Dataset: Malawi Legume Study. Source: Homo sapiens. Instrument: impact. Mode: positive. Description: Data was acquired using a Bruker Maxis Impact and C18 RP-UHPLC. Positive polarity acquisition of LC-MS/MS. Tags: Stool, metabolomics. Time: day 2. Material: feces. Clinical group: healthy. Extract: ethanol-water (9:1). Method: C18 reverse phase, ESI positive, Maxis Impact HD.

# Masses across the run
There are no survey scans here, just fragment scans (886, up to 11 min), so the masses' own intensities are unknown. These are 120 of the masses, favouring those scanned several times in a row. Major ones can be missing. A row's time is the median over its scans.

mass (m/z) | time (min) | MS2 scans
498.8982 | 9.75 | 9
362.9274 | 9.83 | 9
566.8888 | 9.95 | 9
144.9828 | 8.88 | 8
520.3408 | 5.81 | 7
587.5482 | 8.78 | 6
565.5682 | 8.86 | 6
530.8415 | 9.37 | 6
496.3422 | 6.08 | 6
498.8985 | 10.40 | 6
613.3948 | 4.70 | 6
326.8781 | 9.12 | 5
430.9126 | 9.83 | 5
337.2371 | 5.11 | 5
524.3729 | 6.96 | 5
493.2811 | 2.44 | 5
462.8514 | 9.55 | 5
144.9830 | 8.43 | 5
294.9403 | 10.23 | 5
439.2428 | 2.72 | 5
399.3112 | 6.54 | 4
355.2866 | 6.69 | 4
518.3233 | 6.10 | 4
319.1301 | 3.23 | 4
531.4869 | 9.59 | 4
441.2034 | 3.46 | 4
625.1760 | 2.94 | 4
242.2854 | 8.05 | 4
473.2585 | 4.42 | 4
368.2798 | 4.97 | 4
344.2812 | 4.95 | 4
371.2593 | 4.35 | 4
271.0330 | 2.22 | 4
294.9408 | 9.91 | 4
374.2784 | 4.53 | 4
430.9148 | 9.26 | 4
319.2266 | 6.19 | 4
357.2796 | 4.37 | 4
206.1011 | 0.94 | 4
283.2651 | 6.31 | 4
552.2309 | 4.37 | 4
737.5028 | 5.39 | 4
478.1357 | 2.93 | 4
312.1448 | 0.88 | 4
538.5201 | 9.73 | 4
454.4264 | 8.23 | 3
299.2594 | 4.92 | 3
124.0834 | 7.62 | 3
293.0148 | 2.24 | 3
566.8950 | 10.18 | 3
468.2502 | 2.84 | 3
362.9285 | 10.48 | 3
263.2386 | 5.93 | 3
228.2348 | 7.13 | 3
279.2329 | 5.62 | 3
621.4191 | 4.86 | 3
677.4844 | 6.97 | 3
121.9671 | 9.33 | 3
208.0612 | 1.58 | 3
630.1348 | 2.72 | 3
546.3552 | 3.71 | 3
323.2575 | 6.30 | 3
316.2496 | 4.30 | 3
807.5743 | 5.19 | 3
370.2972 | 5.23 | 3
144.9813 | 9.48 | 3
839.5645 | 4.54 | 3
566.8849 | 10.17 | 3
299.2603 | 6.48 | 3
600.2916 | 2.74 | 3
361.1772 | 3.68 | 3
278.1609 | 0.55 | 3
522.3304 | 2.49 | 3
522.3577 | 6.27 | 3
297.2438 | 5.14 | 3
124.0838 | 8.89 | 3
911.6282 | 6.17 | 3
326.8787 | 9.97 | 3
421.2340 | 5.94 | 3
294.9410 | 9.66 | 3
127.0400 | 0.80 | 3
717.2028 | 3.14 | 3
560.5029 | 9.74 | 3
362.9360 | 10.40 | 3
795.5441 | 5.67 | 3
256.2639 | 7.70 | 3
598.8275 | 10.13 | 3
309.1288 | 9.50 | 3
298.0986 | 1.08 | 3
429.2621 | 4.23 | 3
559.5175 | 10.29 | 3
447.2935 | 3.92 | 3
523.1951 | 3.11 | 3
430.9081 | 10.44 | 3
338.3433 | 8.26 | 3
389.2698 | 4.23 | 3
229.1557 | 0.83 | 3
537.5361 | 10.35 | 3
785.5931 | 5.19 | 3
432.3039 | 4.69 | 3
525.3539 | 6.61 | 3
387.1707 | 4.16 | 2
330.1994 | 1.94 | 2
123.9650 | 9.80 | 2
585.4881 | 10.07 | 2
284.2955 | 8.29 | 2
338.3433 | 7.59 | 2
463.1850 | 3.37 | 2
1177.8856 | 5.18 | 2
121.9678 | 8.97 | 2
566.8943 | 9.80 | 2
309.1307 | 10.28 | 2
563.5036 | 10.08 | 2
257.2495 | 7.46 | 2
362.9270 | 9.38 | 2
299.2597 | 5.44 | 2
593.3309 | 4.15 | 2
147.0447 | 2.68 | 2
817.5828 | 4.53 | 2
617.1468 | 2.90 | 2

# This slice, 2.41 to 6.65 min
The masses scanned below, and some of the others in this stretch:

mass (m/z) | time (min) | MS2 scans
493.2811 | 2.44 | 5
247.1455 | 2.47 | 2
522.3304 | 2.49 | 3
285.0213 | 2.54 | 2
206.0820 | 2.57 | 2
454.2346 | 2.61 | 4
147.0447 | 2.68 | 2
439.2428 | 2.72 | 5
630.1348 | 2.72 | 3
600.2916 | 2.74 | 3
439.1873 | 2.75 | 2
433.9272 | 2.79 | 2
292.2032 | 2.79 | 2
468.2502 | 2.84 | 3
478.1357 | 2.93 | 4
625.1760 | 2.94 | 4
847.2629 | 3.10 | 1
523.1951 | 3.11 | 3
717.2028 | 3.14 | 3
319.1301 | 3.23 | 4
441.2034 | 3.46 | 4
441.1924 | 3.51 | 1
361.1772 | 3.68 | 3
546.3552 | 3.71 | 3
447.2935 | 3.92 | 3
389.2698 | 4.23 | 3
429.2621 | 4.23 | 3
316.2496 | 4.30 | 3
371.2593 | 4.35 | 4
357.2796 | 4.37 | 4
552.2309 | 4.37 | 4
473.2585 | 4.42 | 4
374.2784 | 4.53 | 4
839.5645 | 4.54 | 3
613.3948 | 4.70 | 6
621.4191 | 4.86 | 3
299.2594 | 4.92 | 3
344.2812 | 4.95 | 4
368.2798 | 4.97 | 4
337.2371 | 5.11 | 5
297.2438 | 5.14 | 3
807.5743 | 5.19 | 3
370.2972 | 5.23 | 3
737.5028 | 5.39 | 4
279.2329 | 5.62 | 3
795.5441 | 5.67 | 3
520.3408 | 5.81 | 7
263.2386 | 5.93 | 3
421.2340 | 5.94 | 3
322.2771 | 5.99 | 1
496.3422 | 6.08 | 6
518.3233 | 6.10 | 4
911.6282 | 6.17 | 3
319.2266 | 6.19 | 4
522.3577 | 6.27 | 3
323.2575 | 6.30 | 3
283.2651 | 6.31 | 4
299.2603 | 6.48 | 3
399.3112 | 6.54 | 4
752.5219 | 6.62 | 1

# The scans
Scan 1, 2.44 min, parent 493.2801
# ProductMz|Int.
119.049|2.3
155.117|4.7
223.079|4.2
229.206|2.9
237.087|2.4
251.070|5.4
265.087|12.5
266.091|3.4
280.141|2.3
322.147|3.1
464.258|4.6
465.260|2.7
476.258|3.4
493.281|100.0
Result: Tentatively O=C1C2c3cc(ccc3OC2c2ccc(O)cc2)C2CC(O)=NCCCN1CCCCNCCCN2 or a related isomer (C28H36N4O4, [M+H]+). This scan alone may not settle the call.
Candidates for C28H36N4O4 [M+H]+, with the chance of each:
O=C1C2c3cc(ccc3OC2c2ccc(O)cc2)C2CC(O)=NCCCN1CCCCNCCCN2, p=0.34
O=C1CC2NCCCNCCCCN(CCCN1)C(=O)C1c3c(cccc32)OC1c1ccc(O)cc1, p=0.10
O=C1CC2NCCCNCCCCN(CCCN1)C(=O)C=Cc1ccc(O)c(c1)Oc1ccc2cc1, p=0.05
none of these, p=0.51
Fragment ions:
119.049 C8H7O+
155.117 C8H15N2O+
237.087 C11H13N2O4+
251.070 C16H11O3+
265.087 C17H13O3+
464.258 C27H34N3O4+ loss of CH3N
476.258 C28H34N3O4+ loss of NH3
493.281 C28H37N4O4+ (precursor)

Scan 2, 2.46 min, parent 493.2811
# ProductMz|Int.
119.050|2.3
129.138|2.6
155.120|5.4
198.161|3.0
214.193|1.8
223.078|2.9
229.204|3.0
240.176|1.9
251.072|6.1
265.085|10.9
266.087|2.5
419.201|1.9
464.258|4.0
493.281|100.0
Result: Ion C28H37N4O4+, likely [M+H]+ of C28H36N4O4; structure open.
Candidates for C28H36N4O4 [M+H]+, with the chance of each:
O=C1C2c3cc(ccc3OC2c2ccc(O)cc2)C2CC(O)=NCCCN1CCCCNCCCN2, p=0.27
O=C1CC2NCCCNCCCCN(CCCN1)C(=O)C=Cc1ccc(O)c(c1)Oc1ccc2cc1, p=0.15
O=C1CC2NCCCNCCCCN(CCCN1)C(=O)C1c3c(cccc32)OC1c1ccc(O)cc1, p=0.14
none of these, p=0.44
Fragment ions:
119.050 C8H7O+
129.138 C7H17N2+
240.176 C17H22N+
265.085 C17H13O3+
464.258 C27H34N3O4+ loss of CH3N
493.281 C28H37N4O4+ (precursor)

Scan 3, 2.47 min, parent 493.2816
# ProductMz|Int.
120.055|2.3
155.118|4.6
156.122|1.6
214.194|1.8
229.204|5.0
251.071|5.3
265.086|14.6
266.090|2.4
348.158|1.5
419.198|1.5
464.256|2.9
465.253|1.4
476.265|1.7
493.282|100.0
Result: Ion C28H37N4O4+, likely [M+H]+ of C28H36N4O4; structure open.
Candidates for C28H36N4O4 [M+H]+, with the chance of each:
O=C1C2c3cc(ccc3OC2c2ccc(O)cc2)C2CC(O)=NCCCN1CCCCNCCCN2, p=0.27
O=C1CC2NCCCNCCCCN(CCCN1)C(=O)C=Cc1ccc(O)c(c1)Oc1ccc2cc1, p=0.15
O=C1CC2NCCCNCCCCN(CCCN1)C(=O)C1c3c(cccc32)OC1c1ccc(O)cc1, p=0.14
none of these, p=0.44
Fragment ions:
120.055 C6H6N3+
155.118 C8H15N2O+
229.204 C11H25N4O+
251.071 C16H11O3+
265.086 C17H13O3+
348.158 C22H22NO3+
419.198 C25H27N2O4+ loss of C3H10N2
464.256 C27H34N3O4+ loss of CH3N
465.253 C26H33N4O4+ loss of C2H4
493.282 C28H37N4O4+ (precursor)

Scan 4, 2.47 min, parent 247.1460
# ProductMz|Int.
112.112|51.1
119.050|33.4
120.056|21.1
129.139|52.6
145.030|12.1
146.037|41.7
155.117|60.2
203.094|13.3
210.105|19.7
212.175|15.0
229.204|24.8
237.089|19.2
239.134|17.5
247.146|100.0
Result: Best ion formula, uncertain: C14H19N2O2+. This scan alone may not settle the call.
Fragment ions:
112.112 C7H14N+
119.050 C8H7O+
145.030 C9H5O2+
155.117 C8H15N2O+ loss of C6H4O
247.146 C14H19N2O2+ (precursor)

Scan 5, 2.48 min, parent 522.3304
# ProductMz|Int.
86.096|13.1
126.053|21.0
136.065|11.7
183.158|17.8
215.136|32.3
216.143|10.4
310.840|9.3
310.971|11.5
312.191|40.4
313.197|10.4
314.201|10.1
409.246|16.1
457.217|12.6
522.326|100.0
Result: Composition C26H44N5O6+; not identified further. This scan alone may not settle the call.

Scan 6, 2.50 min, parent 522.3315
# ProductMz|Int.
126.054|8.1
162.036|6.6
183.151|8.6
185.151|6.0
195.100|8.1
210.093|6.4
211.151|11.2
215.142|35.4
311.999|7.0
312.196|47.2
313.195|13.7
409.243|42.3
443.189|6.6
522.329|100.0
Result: Ion C26H44N5O6+, likely [M+H]+ of C26H43N5O6; structure open. This scan alone may not settle the call.
Candidates for C26H43N5O6 [M+H]+, with the chance of each:
CCC(C)C(N)C(=O)N1CCCC1C(=O)N1CCCC1C(=O)N1CCCC1C(=O)NC(C(=O)O)C(C)C (in silico), p=0.07
CC(C)CC(N)C(=O)N1CCCC1C(=O)N1CCCC1C(=O)N1CCCC1C(=O)NC(C(=O)O)C(C)C (in silico), p=0.06
none of these, p=0.87
Fragment ions:
126.054 C6H8NO2+
210.093 C14H12NO+
215.142 C15H19O+
312.196 C20H26NO2+
409.243 C20H33N4O5+
522.329 C26H44N5O6+ (precursor)

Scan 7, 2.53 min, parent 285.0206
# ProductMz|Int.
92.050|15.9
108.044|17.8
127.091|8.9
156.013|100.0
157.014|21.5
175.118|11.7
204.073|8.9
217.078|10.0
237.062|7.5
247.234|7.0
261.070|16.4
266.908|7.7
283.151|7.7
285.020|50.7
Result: [M+H]+ of C10H9ClN4O2S; best candidate, uncertain: Sulfaclozine, Nc1ccc(S(=O)(=O)Nc2cncc(Cl)n2)cc1.
Candidates for C10H9ClN4O2S [M+H]+, with the chance of each:
Sulfaclozine, Nc1ccc(S(=O)(=O)Nc2cncc(Cl)n2)cc1, p=0.56
Sulfachloropyridazine, Nc1ccc(S(=O)(=O)Nc2ccc(Cl)nn2)cc1, p=0.37
none of these, p=0.07
Fragment ions:
92.050 C6H6N+
108.044 C6H6NO+
156.013 C6H6NO2S+
285.020 C10H10ClN4O2S+ (precursor)

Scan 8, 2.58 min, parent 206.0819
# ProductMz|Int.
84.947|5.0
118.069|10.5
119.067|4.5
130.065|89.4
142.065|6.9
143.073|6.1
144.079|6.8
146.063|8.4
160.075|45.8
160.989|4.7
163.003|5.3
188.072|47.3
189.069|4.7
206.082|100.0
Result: [M+H]+ of C11H11NO3; best candidate, uncertain: Indolelactic acid, O=C(O)C(O)Cc1c[nH]c2ccccc12. This scan alone may not settle the call.
Candidates for C11H11NO3 [M+H]+, with the chance of each:
Indolelactic acid, O=C(O)C(O)Cc1c[nH]c2ccccc12, p=0.60
2-hydroxy-3-(1H-indol-7-yl)propanoic acid, O=C(O)C(O)Cc1cccc2cc[nH]c12, p=0.09
none of these, p=0.31
Fragment ions:
130.065 C9H8N+ loss of C2H4O3
142.065 C10H8N+ loss of CH2O2 + H2O
160.075 C10H10NO+ loss of CH2O2
206.082 C11H12NO3+ (precursor)

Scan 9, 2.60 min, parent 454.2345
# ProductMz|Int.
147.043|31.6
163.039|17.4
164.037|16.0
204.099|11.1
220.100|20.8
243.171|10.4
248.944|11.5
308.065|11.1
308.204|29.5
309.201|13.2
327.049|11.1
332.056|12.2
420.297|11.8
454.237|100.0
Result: Best ion formula, uncertain: C25H32N3O5+.

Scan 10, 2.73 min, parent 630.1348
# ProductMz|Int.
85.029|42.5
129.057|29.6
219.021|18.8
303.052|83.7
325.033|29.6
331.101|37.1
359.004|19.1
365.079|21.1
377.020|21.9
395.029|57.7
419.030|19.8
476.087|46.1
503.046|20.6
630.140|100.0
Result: Fragments with one fitting formula: 85.029 C4H5O2+.

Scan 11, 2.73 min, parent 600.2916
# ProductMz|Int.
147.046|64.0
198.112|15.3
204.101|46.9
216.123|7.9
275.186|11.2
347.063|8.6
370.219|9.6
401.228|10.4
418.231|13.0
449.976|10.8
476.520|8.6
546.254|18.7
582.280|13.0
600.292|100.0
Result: Ion C31H42N3O9+, likely [M+H]+ of C31H41N3O9; structure open. This scan alone may not settle the call.
Candidates for C31H41N3O9 [M+H]+, with the chance of each:
O=C(C=Cc1ccc(O)cc1)NCCCN(CCCCNCC(=O)C(O)C(O)C(O)CO)C(=O)C=Cc1ccc(O)cc1 (in silico), p=0.12
none of these, p=0.88
Fragment ions:
198.112 C10H16NO3+
204.101 C12H14NO2+
216.123 C10H18NO4+
275.186 C14H27O5+
401.228 C19H33N2O7+
582.280 C31H40N3O8+ loss of H2O
600.292 C31H42N3O9+ (precursor)

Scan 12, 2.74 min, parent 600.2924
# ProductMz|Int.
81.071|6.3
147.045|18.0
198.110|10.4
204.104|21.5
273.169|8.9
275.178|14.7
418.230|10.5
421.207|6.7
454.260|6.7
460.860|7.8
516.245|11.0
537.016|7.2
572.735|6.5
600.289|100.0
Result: Best ion formula, uncertain: C31H42N3O9+. This scan alone may not settle the call.

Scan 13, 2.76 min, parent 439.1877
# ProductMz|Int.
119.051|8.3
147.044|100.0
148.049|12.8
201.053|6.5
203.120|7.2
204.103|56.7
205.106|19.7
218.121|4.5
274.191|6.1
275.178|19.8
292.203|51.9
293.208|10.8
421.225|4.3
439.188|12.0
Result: Best ion formula, uncertain: C24H27N2O6+. This scan alone may not settle the call.
Fragment ions:
147.044 C9H7O2+
201.053 C12H9O3+
204.103 C12H14NO2+
275.178 C21H23+
439.188 C24H27N2O6+ (precursor)

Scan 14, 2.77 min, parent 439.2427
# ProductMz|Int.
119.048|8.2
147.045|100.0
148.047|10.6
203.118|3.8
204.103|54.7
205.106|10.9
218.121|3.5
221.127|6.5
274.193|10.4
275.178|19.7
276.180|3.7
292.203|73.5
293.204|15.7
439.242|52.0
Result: [M+H]+ of C25H31N3O4; probably Dicoumaroyl Spermidine, O=C(C=Cc1ccc(O)cc1)NCCCCNCCCNC(=O)C=Cc1ccc(O)cc1 or a near isomer. The selected precursor is its M+1 isotope peak.

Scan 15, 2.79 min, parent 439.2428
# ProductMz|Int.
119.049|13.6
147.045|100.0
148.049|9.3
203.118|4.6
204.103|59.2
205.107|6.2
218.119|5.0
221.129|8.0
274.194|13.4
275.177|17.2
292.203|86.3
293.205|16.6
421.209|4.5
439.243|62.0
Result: [M+H]+ of C25H31N3O4; probably Dicoumaroyl Spermidine, O=C(C=Cc1ccc(O)cc1)NCCCCNCCCNC(=O)C=Cc1ccc(O)cc1 or a near isomer. The selected precursor is its M+1 isotope peak.

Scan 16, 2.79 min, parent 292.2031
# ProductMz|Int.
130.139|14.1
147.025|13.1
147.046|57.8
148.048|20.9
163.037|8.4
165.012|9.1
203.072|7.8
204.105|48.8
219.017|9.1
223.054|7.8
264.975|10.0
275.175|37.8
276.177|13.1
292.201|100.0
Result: Best ion formula, uncertain: C16H26N3O2+. Much of the strong signal is not assigned to this ion.

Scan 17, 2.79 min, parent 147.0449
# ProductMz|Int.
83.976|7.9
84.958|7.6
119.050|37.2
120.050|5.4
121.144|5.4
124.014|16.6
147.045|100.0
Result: Composition C9H7O2+; not identified further.

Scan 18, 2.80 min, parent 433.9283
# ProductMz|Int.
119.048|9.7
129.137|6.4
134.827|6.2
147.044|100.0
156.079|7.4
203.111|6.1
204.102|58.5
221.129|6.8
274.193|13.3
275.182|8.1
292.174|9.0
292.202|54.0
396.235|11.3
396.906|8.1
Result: Fragments with one fitting formula: 129.137 C7H17N2+.

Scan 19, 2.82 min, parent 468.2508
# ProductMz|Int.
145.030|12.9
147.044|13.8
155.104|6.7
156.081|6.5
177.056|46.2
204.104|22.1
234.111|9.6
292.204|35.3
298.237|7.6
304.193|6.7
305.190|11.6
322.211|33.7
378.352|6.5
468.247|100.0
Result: Tentatively COc1cc(C=CC(=O)NCCCCNCCCNC(=O)C=Cc2ccc(O)cc2)ccc1O or a related isomer (C26H33N3O5, [M+H]+).
Candidates for C26H33N3O5 [M+H]+, with the chance of each:
COc1cc(C=CC(=O)NCCCCNCCCNC(=O)C=Cc2ccc(O)cc2)ccc1O, p=0.34
COc1cc(C=CC(=O)N(CCCCN)CCCNC(=O)C=Cc2ccc(O)cc2)ccc1O, p=0.10
COc1cc(C=CC(=O)NCCCNCCCCNC(=O)C=Cc2ccc(O)cc2)ccc1O, p=0.10
COc1cc(C=CC(=O)N(CCCN)CCCCNC(=O)C=Cc2ccc(O)cc2)ccc1O, p=0.09
COc1cc(C=CC(=O)NCCCN(CCCCN)C(=O)C=Cc2ccc(O)cc2)ccc1O, p=0.06
none of these, p=0.31
Fragment ions:
145.030 C9H5O2+
147.044 C9H7O2+
156.081 C11H10N+
177.056 C10H9O3+
234.111 C13H16NO3+
305.190 C22H25O+
322.211 C17H28N3O3+
468.247 C26H34N3O5+ (precursor)

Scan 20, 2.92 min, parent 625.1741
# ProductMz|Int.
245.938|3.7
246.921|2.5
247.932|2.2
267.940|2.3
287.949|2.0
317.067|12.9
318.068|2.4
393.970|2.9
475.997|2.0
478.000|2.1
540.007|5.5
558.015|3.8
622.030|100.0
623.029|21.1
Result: Composition C28H33O16+; not identified further. Much of the strong signal is not assigned to this ion.

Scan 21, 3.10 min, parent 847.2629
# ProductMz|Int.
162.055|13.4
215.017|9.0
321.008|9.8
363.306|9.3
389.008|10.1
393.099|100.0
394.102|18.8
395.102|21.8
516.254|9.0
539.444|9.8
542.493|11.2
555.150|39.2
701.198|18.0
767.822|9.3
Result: Best ion formula, uncertain: C38H48NaO20+.
Fragment ions:
363.306 C27H39+
701.198 C30H37O19+

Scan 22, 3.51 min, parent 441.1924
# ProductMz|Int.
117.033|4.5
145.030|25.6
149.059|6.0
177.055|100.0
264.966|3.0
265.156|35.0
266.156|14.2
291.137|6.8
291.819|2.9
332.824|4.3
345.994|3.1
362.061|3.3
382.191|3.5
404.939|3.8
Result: Ion C25H29O7+, likely [M+H]+ of C25H28O7; structure open.
Fragment ions:
117.033 C8H5O+
149.059 C9H9O2+
177.055 C10H9O3+
291.137 C20H19O2+

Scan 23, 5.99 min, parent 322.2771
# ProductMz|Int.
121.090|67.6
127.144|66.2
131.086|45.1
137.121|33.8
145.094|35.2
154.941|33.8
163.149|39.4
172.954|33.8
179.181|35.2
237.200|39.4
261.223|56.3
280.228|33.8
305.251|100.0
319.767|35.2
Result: Composition C20H36NO2+; not identified further. This scan alone may not settle the call.

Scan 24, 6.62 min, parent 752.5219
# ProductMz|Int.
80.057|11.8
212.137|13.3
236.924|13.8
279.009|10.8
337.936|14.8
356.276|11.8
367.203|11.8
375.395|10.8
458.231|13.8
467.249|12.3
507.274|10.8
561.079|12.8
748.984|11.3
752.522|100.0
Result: Best ion formula, uncertain: C42H75NO8P+.

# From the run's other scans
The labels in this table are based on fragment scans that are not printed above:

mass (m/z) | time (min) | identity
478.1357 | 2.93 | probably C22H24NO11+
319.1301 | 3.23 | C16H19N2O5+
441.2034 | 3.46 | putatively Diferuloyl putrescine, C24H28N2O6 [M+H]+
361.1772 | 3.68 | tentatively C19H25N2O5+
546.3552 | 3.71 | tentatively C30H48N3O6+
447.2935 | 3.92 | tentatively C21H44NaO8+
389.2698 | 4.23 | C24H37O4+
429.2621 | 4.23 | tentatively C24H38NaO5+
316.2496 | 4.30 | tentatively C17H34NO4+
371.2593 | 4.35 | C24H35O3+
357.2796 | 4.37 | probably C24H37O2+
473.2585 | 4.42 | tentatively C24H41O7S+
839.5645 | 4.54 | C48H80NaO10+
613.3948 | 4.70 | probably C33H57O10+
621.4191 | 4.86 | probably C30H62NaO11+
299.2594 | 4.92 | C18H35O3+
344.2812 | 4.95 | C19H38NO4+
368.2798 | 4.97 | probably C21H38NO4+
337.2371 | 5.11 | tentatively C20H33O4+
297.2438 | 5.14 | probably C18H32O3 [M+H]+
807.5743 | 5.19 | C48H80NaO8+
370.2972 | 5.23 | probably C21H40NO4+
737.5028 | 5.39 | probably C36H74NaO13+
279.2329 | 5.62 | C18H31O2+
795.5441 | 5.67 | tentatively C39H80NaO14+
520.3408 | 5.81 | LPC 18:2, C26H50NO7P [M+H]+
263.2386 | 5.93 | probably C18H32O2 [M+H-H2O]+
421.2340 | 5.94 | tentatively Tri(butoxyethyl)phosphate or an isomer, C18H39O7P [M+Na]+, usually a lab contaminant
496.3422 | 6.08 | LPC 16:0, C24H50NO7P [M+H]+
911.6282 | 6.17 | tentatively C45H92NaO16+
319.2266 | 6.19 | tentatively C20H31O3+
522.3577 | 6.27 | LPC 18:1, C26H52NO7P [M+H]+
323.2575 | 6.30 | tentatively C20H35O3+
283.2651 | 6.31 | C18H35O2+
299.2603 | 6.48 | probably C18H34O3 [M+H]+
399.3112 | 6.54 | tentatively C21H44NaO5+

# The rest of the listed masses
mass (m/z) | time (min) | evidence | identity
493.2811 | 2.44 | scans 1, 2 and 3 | tentatively O=C1C2c3cc(ccc3OC2c2ccc(O)cc2)C2CC(O)=NCCCN1CCCCNCCCN2 or an isomer, C28H36N4O4 [M+H]+
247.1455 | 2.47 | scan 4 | tentatively C14H19N2O2+
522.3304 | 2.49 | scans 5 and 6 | probably C26H43N5O6 [M+H]+
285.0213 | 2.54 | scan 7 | tentatively Sulfaclozine, C10H9ClN4O2S [M+H]+, often an added standard
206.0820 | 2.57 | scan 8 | tentatively Indolelactic acid, C11H11NO3 [M+H]+
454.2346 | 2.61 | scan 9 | tentatively C25H32N3O5+
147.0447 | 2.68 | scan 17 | probably C9H7O2+
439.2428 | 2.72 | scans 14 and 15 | perhaps an isotope peak of C25H32N3O4+
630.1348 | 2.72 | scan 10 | not assigned
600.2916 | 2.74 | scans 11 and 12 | probably C31H41N3O9 [M+H]+
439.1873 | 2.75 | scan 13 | tentatively C24H27N2O6+
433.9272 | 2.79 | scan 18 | not assigned
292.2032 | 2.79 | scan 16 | tentatively C16H26N3O2+ (the spectrum may be mixed)
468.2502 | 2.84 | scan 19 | tentatively COc1cc(C=CC(=O)NCCCCNCCCNC(=O)C=Cc2ccc(O)cc2)ccc1O or an isomer, C26H33N3O5 [M+H]+
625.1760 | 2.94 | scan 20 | probably C28H33O16+ (the spectrum may be mixed)
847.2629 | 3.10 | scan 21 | tentatively C38H48NaO20+
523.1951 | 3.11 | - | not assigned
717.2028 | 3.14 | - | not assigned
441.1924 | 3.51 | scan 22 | probably C25H28O7 [M+H]+
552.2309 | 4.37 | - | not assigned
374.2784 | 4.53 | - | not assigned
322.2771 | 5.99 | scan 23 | probably C20H36NO2+
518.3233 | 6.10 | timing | probably [M+Na]+ of the molecule that gives 496.3422 (LPC 16:0)
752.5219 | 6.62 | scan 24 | tentatively C42H75NO8P+

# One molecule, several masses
- At 6.08 min, 2 masses probably come from one molecule, LPC 16:0 (C24H50NO7P): 496.3422 [M+H]+ and 518.3233 [M+Na]+.